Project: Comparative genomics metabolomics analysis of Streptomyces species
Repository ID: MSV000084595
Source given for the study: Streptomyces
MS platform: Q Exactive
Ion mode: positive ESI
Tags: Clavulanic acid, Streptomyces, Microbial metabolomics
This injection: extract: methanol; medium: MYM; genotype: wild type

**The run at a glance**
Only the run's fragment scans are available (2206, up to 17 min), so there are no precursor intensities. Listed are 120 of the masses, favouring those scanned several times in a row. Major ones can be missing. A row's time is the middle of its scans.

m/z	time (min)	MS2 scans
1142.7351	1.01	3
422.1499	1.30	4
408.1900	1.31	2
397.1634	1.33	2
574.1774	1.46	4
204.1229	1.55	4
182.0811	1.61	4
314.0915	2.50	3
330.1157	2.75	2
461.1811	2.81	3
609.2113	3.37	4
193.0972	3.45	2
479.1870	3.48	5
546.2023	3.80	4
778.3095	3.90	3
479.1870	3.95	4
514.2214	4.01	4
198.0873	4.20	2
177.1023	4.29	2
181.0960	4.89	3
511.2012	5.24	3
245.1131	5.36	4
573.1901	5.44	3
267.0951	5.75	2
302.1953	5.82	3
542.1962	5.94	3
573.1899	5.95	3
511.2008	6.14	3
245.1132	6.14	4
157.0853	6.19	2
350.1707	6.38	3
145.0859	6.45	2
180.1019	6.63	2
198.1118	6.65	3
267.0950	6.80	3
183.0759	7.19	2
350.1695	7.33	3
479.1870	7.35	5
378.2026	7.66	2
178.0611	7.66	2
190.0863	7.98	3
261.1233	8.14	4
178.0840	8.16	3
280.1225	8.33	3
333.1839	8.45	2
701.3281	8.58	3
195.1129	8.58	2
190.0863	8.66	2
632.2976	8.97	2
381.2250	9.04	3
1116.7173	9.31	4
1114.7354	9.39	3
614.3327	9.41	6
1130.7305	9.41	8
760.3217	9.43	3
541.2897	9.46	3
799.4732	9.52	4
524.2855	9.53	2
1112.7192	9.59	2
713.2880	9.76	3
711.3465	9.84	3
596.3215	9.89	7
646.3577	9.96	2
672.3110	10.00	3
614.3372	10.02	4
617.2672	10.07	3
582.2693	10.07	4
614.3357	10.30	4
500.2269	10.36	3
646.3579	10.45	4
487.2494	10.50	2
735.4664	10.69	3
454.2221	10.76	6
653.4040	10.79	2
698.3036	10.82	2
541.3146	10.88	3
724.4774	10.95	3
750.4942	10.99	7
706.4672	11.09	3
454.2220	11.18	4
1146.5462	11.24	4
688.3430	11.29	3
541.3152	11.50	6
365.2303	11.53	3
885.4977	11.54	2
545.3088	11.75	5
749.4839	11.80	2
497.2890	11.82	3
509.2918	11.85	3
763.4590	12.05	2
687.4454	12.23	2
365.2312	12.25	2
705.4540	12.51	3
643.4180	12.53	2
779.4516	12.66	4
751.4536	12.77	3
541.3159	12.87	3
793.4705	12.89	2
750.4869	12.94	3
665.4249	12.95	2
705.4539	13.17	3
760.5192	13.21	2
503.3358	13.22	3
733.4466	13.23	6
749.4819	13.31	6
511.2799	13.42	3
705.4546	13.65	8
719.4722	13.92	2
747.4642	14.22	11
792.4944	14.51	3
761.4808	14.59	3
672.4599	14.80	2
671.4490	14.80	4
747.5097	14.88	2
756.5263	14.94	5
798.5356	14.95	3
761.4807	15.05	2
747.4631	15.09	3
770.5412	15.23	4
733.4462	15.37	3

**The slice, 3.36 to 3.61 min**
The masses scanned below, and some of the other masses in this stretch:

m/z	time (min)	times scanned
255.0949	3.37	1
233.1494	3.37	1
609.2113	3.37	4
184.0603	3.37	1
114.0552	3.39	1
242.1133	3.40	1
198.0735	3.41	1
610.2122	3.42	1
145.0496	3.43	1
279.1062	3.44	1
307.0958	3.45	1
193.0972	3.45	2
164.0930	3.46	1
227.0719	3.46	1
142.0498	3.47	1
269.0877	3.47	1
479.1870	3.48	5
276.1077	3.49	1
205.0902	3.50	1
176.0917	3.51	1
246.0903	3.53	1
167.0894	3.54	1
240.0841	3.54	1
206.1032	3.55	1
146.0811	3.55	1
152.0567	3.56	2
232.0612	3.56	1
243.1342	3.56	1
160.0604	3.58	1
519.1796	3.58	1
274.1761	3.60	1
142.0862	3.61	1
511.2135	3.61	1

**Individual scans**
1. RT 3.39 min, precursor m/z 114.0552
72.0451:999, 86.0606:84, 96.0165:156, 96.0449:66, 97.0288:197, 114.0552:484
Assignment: Ion C5H8NO2+, likely [M+H]+ of C5H7NO2; structure open.
Peak assignments:
  72.0451 C3H6NO+ (loss of C2H2O)
  86.0606 C4H8NO+ (loss of CO)
  96.0449 C5H6NO+ (loss of H2O)
  97.0288 C5H5O2+ (loss of NH3)
  114.0552 C5H8NO2+ (precursor)

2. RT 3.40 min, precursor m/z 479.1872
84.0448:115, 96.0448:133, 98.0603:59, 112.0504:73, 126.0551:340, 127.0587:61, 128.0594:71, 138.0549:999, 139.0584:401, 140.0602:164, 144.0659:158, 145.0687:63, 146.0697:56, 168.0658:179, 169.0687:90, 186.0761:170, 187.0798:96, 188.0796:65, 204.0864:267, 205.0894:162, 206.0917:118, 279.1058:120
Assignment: Likely (NAG)(NAM)-None, CC(=O)NC1C(OC2C(CO)OC(O)C(NC(C)=O)C2OC(C)C(=O)O)OC(CO)C(O)C1O or a close isomer (C19H32N2O13, [M+H-H2O]+). Class: Organooxygen compounds.
Peak assignments:
  84.0448 C4H6NO+
  96.0448 C5H6NO+
  98.0603 C5H8NO+
  126.0551 C6H8NO2+
  138.0549 C7H8NO2+
  144.0659 C6H10NO3+
  168.0658 C8H10NO3+
  186.0761 C8H12NO4+
  204.0864 C8H14NO5+
  205.0894 C15H11N+•
Structure candidates, most likely first:
  0.12 (NAG)(NAM)-None, CC(=O)NC1C(OC2C(CO)OC(O)C(NC(C)=O)C2OC(C)C(=O)O)OC(CO)C(O)C1O as [M+H-H2O]+
  0.04 (NAG)(anNAM)-None, CC(=O)NC1C(OC2C3COC(O3)C(NC(C)=O)C2OC(C)C(=O)O)OC(CO)C(O)C1O as [M+H]+
  0.84 not listed

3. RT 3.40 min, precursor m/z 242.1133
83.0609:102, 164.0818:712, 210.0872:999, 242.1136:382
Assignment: Ion C10H16N3O4+, likely [M+H]+ of C10H15N3O4; structure open.
Peak assignments:
  83.0609 C4H7N2+
  164.0818 C8H10N3O+ (loss of C2H6O3)
  210.0872 C9H12N3O3+ (loss of CH4O)
  242.1136 C10H16N3O4+ (precursor)

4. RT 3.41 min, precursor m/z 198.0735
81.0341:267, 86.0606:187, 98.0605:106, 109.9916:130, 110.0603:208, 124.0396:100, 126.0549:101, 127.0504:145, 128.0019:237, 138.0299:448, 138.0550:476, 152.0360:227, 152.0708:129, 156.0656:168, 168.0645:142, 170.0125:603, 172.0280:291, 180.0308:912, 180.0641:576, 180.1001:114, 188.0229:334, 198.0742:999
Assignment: Best ion formula, uncertain: C7H13NNaO4+. This ion alone may not settle the call.

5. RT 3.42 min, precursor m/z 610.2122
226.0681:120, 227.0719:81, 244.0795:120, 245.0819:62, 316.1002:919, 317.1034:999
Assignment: Best ion formula, uncertain: C22H38N2NaO16+. The selected precursor is its M+1 isotope peak.

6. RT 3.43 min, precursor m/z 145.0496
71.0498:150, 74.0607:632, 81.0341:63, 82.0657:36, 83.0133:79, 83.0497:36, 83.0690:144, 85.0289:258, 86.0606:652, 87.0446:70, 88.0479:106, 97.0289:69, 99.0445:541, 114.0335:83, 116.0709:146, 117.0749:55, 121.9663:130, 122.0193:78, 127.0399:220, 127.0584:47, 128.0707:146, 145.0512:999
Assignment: Precursor loses H2O to 127.0399, CH2O2 to 99.0445, C2H4O2 to 85.0289, C2H2O3 to 71.0498. Low-mass fragments fit 99.0445 C5H7O2+, 97.0289 C5H5O2+, 87.0446 C4H7O2+, 85.0289 C4H5O2+, 83.0497 C5H7O+, 83.0133 C4H3O2+, 82.0657 C5H8N+, 81.0341 C5H5O+. No confident formula. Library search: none.

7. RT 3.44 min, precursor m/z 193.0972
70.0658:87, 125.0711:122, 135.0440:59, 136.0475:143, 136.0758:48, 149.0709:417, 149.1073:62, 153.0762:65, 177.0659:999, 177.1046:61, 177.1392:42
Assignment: Ion formula C10H13N2O2+; adduct and structure open.
Peak assignments:
  70.0658 C4H8N+
  125.0711 C6H9N2O+ (loss of C4H4O)
  135.0440 C8H7O2+ (loss of C2H6N2)
  136.0758 C8H10NO+ (loss of C2H3NO)
  149.0709 C8H9N2O+ (loss of C2H4O)
  149.1073 C9H13N2+ (loss of CO2)
  177.0659 C9H9N2O2+ (loss of CH4)

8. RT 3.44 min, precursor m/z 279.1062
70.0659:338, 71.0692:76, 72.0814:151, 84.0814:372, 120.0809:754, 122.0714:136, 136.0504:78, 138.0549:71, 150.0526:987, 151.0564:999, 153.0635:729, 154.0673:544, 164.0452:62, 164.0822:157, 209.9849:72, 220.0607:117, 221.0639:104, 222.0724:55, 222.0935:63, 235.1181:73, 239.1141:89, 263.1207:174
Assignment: Low-mass fragments fit 138.0549 C7H8NO2+, 122.0714 C6H8N3+, 84.0814 C5H10N+, 72.0814 C4H10N+. No confident formula. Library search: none.

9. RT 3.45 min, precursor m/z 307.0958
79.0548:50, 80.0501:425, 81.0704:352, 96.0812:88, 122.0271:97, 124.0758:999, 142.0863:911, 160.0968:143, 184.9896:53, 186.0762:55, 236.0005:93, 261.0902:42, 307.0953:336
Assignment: Ion C11H19N2O6S+, likely [M+H]+ of C11H18N2O6S; structure open. Class: Carboxylic acids and derivatives.
Peak assignments:
  79.0548 C6H7+
  80.0501 C5H6N+
  81.0704 C6H9+
  96.0812 C6H10N+
  122.0271 C3H8NO2S+
  124.0758 C7H10NO+
  142.0863 C7H12NO2+
  160.0968 C7H14NO3+
  186.0762 C8H12NO4+
  261.0902 C10H17N2O4S+ (loss of CH2O2)
  307.0953 C11H19N2O6S+ (precursor)

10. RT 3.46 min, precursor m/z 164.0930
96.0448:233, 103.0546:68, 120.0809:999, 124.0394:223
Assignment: Low-mass fragments fit 120.0809 C8H10N+, 103.0546 C8H7+, 96.0448 C5H6NO+. No confident formula. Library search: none.

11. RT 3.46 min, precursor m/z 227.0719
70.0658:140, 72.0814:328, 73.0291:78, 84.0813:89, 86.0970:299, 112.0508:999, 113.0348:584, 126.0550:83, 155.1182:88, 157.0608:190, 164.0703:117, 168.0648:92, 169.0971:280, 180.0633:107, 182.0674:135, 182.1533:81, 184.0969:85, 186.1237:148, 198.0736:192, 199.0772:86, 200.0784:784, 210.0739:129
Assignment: Low-mass fragments fit 112.0508 C4H6N3O+, 86.0970 C5H12N+, 84.0813 C5H10N+, 72.0814 C4H10N+. No confident formula. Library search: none.

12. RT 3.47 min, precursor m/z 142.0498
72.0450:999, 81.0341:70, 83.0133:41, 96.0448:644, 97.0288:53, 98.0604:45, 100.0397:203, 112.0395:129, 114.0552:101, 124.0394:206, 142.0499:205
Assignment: Ion formula C6H8NO3+; adduct and structure open.
Peak assignments:
  72.0450 C3H6NO+ (loss of C3H2O2)
  81.0341 C5H5O+ (loss of CH3NO2)
  83.0133 C4H3O2+ (loss of C2H5NO)
  96.0448 C5H6NO+ (loss of CH2O2)
  97.0288 C5H5O2+ (loss of CH3NO)
  98.0604 C5H8NO+ (loss of CO2)
  100.0397 C4H6NO2+ (loss of C2H2O)
  112.0395 C5H6NO2+ (loss of CH2O)
  114.0552 C5H8NO2+ (loss of CO)
  124.0394 C6H6NO2+ (loss of H2O)
  142.0499 C6H8NO3+ (precursor)

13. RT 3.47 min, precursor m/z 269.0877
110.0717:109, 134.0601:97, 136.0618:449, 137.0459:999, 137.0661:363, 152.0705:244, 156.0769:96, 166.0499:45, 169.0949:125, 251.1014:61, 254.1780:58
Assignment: [M+H]+ of C10H12N4O5, probably Inosine, O=c1nc[nH]c2c1ncn2C1OC(CO)C(O)C1O. Class: Purine nucleosides.
Peak assignments:
  110.0717 C5H8N3+
  134.0601 C8H8NO+
  137.0459 C5H5N4O+ (*n1cnc2c(=O)nc[nH]c21)
  152.0705 C8H10NO2+
  156.0769 C6H10N3O2+
  166.0499 C8H8NO3+
Structure candidates for C10H12N4O5 [M+H]+, most likely first:
  0.74 Inosine, O=c1nc[nH]c2c1ncn2C1OC(CO)C(O)C1O
  0.12 Allopurinol riboside, OCC1OC(n2ncc3c(O)ncnc32)C(O)C1O
  0.14 not listed

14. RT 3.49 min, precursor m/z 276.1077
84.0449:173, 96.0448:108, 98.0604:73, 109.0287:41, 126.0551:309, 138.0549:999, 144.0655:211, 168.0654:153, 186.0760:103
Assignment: Ion formula C11H18NO7+; adduct and structure open. Class: Organooxygen compounds.
Peak assignments:
  84.0449 C4H6NO+
  96.0448 C5H6NO+
  98.0604 C5H8NO+
  109.0287 C6H5O2+
  126.0551 C6H8NO2+
  138.0549 C7H8NO2+
  144.0655 C6H10NO3+
  168.0654 C8H10NO3+
  186.0760 C8H12NO4+ (loss of C3H6O3)

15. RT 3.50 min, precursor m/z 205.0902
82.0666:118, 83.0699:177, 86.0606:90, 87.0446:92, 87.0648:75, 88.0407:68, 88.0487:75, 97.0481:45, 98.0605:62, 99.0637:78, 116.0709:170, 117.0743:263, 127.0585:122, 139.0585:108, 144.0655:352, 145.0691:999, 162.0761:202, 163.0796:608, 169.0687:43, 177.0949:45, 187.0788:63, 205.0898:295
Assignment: Ion formula C8H14NO5+; adduct and structure open. The selected precursor is its M+1 isotope peak.

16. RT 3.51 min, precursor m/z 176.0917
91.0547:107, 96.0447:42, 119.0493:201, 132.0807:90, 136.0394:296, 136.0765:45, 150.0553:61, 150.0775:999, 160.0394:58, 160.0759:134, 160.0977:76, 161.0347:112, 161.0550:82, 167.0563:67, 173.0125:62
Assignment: Best ion formula, uncertain: C7H14NO4+.

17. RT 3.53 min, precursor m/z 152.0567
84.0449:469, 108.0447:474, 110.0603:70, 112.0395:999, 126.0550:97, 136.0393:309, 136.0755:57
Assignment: Best ion formula, uncertain: C5H6N5O+. This scan alone may not settle the call. Some main peaks are unassigned, so the spectrum may be mixed.

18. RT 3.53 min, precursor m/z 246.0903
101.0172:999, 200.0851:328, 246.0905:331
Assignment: Ion C9H16N3O3S+, likely [M+H]+ of C9H15N3O3S; structure open. Class: Carboxylic acids and derivatives.
Peak assignments:
  101.0172 C3H5N2S+
  200.0851 C8H14N3OS+ (loss of CH2O2)
  246.0905 C9H16N3O3S+ (precursor)
Structure candidates for C9H15N3O3S [M+H]+, most likely first:
  0.21 CC(C)C(NC(=O)C1CSC(N)=N1)C(=O)O (in silico)
  0.79 not listed

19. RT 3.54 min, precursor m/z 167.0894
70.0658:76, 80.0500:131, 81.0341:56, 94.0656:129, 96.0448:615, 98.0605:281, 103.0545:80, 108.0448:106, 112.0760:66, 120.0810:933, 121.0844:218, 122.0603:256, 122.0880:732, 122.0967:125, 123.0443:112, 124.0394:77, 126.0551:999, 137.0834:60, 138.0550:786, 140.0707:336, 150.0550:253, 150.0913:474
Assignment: Best ion formula, uncertain: C9H12NO2+. The selected precursor is its M+1 isotope peak.

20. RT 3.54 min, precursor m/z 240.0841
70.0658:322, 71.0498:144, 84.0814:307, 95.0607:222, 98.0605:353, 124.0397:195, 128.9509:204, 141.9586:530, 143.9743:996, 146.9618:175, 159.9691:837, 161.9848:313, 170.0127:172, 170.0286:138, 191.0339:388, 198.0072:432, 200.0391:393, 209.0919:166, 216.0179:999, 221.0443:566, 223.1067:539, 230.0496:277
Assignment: Best ion formula, uncertain: C9H15NNaO5+. This ion alone may not settle the call. Some main peaks are unassigned, so the spectrum may be mixed.

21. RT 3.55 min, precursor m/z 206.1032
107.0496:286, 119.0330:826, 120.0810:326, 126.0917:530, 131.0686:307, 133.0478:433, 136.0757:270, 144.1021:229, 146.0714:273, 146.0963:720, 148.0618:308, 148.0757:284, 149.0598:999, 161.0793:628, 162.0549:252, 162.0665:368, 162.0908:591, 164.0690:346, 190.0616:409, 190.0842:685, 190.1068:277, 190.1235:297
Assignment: Low-mass fragments fit 148.0618 C6H6N5+, 146.0963 C10H12N+, 146.0714 C8H8N3+, 144.1021 C7H14NO2+, 136.0757 C8H10NO+, 126.0917 C7H12NO+. No confident formula. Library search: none.

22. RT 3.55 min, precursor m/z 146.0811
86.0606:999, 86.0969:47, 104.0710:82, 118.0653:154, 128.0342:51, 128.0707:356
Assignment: Ion C6H12NO3+, likely [M+H]+ of C6H11NO3; structure open. This scan alone may not settle the call.
Peak assignments:
  86.0606 C4H8NO+ (loss of C2H4O2)
  104.0710 C4H10NO2+ (loss of C2H2O)
  128.0707 C6H10NO2+ (loss of H2O)

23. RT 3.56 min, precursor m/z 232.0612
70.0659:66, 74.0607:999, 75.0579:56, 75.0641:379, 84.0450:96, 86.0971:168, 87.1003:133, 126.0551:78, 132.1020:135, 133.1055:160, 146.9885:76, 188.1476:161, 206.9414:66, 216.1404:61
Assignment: 3[N-Morpholino]propane sulfonic acid, O=S(=O)(O)CCCN1CCOCC1; C7H15NO4S, [M+Na]+. No standard was run. Class: Oxazinanes. This scan alone may not settle the call.
Peak assignments:
  70.0659 C4H8N+
  74.0607 C3H8NO+
  84.0450 C4H6NO+
  86.0971 C5H12N+
  126.0551 C6H8NO2+
  132.1020 C6H14NO2+ (loss of CHNaO2S)
Structure candidates for C7H15NO4S [M+Na]+, most likely first:
  0.91 3[N-Morpholino]propane sulfonic acid, O=S(=O)(O)CCCN1CCOCC1
  0.09 not listed

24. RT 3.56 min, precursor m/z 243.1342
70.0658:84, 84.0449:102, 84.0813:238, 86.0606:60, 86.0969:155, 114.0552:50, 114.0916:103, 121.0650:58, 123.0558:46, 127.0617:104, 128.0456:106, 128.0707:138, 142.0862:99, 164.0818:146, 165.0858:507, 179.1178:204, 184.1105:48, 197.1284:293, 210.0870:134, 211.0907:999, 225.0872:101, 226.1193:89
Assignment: Best ion formula, uncertain: C11H19N2O4+.

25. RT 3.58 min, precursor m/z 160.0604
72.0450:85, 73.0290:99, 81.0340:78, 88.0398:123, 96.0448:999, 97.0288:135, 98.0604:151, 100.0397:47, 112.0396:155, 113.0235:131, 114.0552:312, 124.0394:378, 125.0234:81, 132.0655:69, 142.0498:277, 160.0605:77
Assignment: Ion formula C6H10NO4+; adduct and structure open.
Peak assignments:
  72.0450 C3H6NO+ (loss of C3H4O3)
  73.0290 C3H5O2+ (loss of C3H5NO2)
  81.0340 C5H5O+ (loss of CH5NO3)
  88.0398 C3H6NO2+ (loss of C3H4O2)
  96.0448 C5H6NO+ (loss of CH2O2 + H2O)
  97.0288 C5H5O2+ (loss of CH5NO2)
  98.0604 C5H8NO+ (loss of CH2O3)
  100.0397 C4H6NO2+ (loss of C2H4O2)
  112.0396 C5H6NO2+ (loss of CH4O2)
  113.0235 C5H5O3+ (loss of CH5NO)
  114.0552 C5H8NO2+ (loss of CH2O2)
  124.0394 C6H6NO2+ (loss of 2 H2O)
  125.0234 C6H5O3+ (loss of H2O + NH3)
  132.0655 C5H10NO3+ (loss of CO)
  142.0498 C6H8NO3+ (loss of H2O)
  160.0605 C6H10NO4+ (precursor)

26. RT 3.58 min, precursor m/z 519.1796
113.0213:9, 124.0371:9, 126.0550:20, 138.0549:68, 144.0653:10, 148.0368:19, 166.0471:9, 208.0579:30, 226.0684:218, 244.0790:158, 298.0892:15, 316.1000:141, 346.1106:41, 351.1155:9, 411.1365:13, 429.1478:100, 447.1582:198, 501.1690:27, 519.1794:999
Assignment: [M+Na]+ of C19H32N2O13, probably (NAG)(NAM)-None, CC(=O)NC1C(OC2C(CO)OC(O)C(NC(C)=O)C2OC(C)C(=O)O)OC(CO)C(O)C1O. Class: Organooxygen compounds.
Peak assignments:
  113.0213 C3H6NaO3+
  124.0371 C4H7NNaO2+
  126.0550 C6H8NO2+
  138.0549 C7H8NO2+
  144.0653 C6H10NO3+
  148.0368 C6H7NNaO2+
  166.0471 C6H9NNaO3+
  208.0579 C8H11NNaO4+
  226.0684 C8H13NNaO5+
  244.0790 C8H15NNaO6+
  298.0892 C11H17NNaO7+
  316.1000 C11H19NNaO8+
  346.1106 C12H21NNaO9+
  351.1155 C14H20N2NaO7+
  411.1365 C16H24N2NaO9+
  429.1478 C16H26N2NaO10+ (loss of C3H6O3)
  447.1582 C16H28N2NaO11+ (loss of C3H4O2)
  501.1690 C19H30N2NaO12+ (loss of H2O)
  519.1794 C19H32N2NaO13+ (precursor)
Structure candidates for C19H32N2O13 [M+Na]+, most likely first:
  0.75 (NAG)(NAM)-None, CC(=O)NC1C(OC2C(CO)OC(O)C(NC(C)=O)C2OC(C)C(=O)O)OC(CO)C(O)C1O
  0.10 CC(=O)NC(C=O)C(OC(C)C(=O)O)C(OC1OC(CO)C(O)C(O)C1NC(C)=O)C(O)CO
  0.03 beta-MurNAc-(1->4)-GlcpNAc, CC(=O)NC1C(O)OC(CO)C(OC2OC(CO)C(O)C(OC(C)C(=O)O)C2NC(C)=O)C1O
  0.12 not listed

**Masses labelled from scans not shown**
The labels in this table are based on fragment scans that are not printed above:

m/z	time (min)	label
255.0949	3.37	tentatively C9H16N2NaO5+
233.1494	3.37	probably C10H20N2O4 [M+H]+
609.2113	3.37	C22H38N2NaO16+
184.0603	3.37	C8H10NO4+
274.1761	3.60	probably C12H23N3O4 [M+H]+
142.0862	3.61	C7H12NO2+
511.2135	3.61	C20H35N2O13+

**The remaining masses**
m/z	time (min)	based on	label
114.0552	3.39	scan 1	probably C5H7NO2 [M+H]+
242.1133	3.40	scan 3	probably C10H15N3O4 [M+H]+
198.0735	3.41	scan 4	tentatively C7H13NNaO4+
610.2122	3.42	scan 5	perhaps an isotope peak of C22H38N2NaO16+
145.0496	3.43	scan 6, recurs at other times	unlabelled (perhaps background, or a peak's tail)
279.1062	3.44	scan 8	unlabelled
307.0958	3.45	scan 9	probably C11H18N2O6S [M+H]+
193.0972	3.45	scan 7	C10H13N2O2+
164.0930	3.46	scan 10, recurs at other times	unlabelled (perhaps background, or a peak's tail)
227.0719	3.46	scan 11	unlabelled
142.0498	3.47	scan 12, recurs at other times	C6H8NO3+ (perhaps background, or a peak's tail)
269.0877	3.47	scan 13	likely Inosine, C10H12N4O5 [M+H]+
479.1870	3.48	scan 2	likely (NAG)(NAM)-None or an isomer, C19H32N2O13 [M+H-H2O]+
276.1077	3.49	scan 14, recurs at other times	C11H18NO7+ (perhaps background, or a peak's tail)
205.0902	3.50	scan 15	perhaps an isotope peak of C8H14NO5+
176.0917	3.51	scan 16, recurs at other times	tentatively C7H14NO4+ (perhaps background, or a peak's tail)
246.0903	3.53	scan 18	probably C9H15N3O3S [M+H]+
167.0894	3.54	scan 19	perhaps an isotope peak of C9H12NO2+
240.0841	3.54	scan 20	tentatively C9H15NNaO5+ (the spectrum may be mixed)
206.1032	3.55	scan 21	unlabelled
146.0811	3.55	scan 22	probably C6H11NO3 [M+H]+
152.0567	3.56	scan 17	tentatively C5H6N5O+ (the spectrum may be mixed)
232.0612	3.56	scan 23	likely 3[N-Morpholino]propane sulfonic acid, C7H15NO4S [M+Na]+, usually a lab contaminant
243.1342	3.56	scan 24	tentatively C11H19N2O4+
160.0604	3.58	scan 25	C6H10NO4+
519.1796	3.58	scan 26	likely (NAG)(NAM)-None, C19H32N2O13 [M+Na]+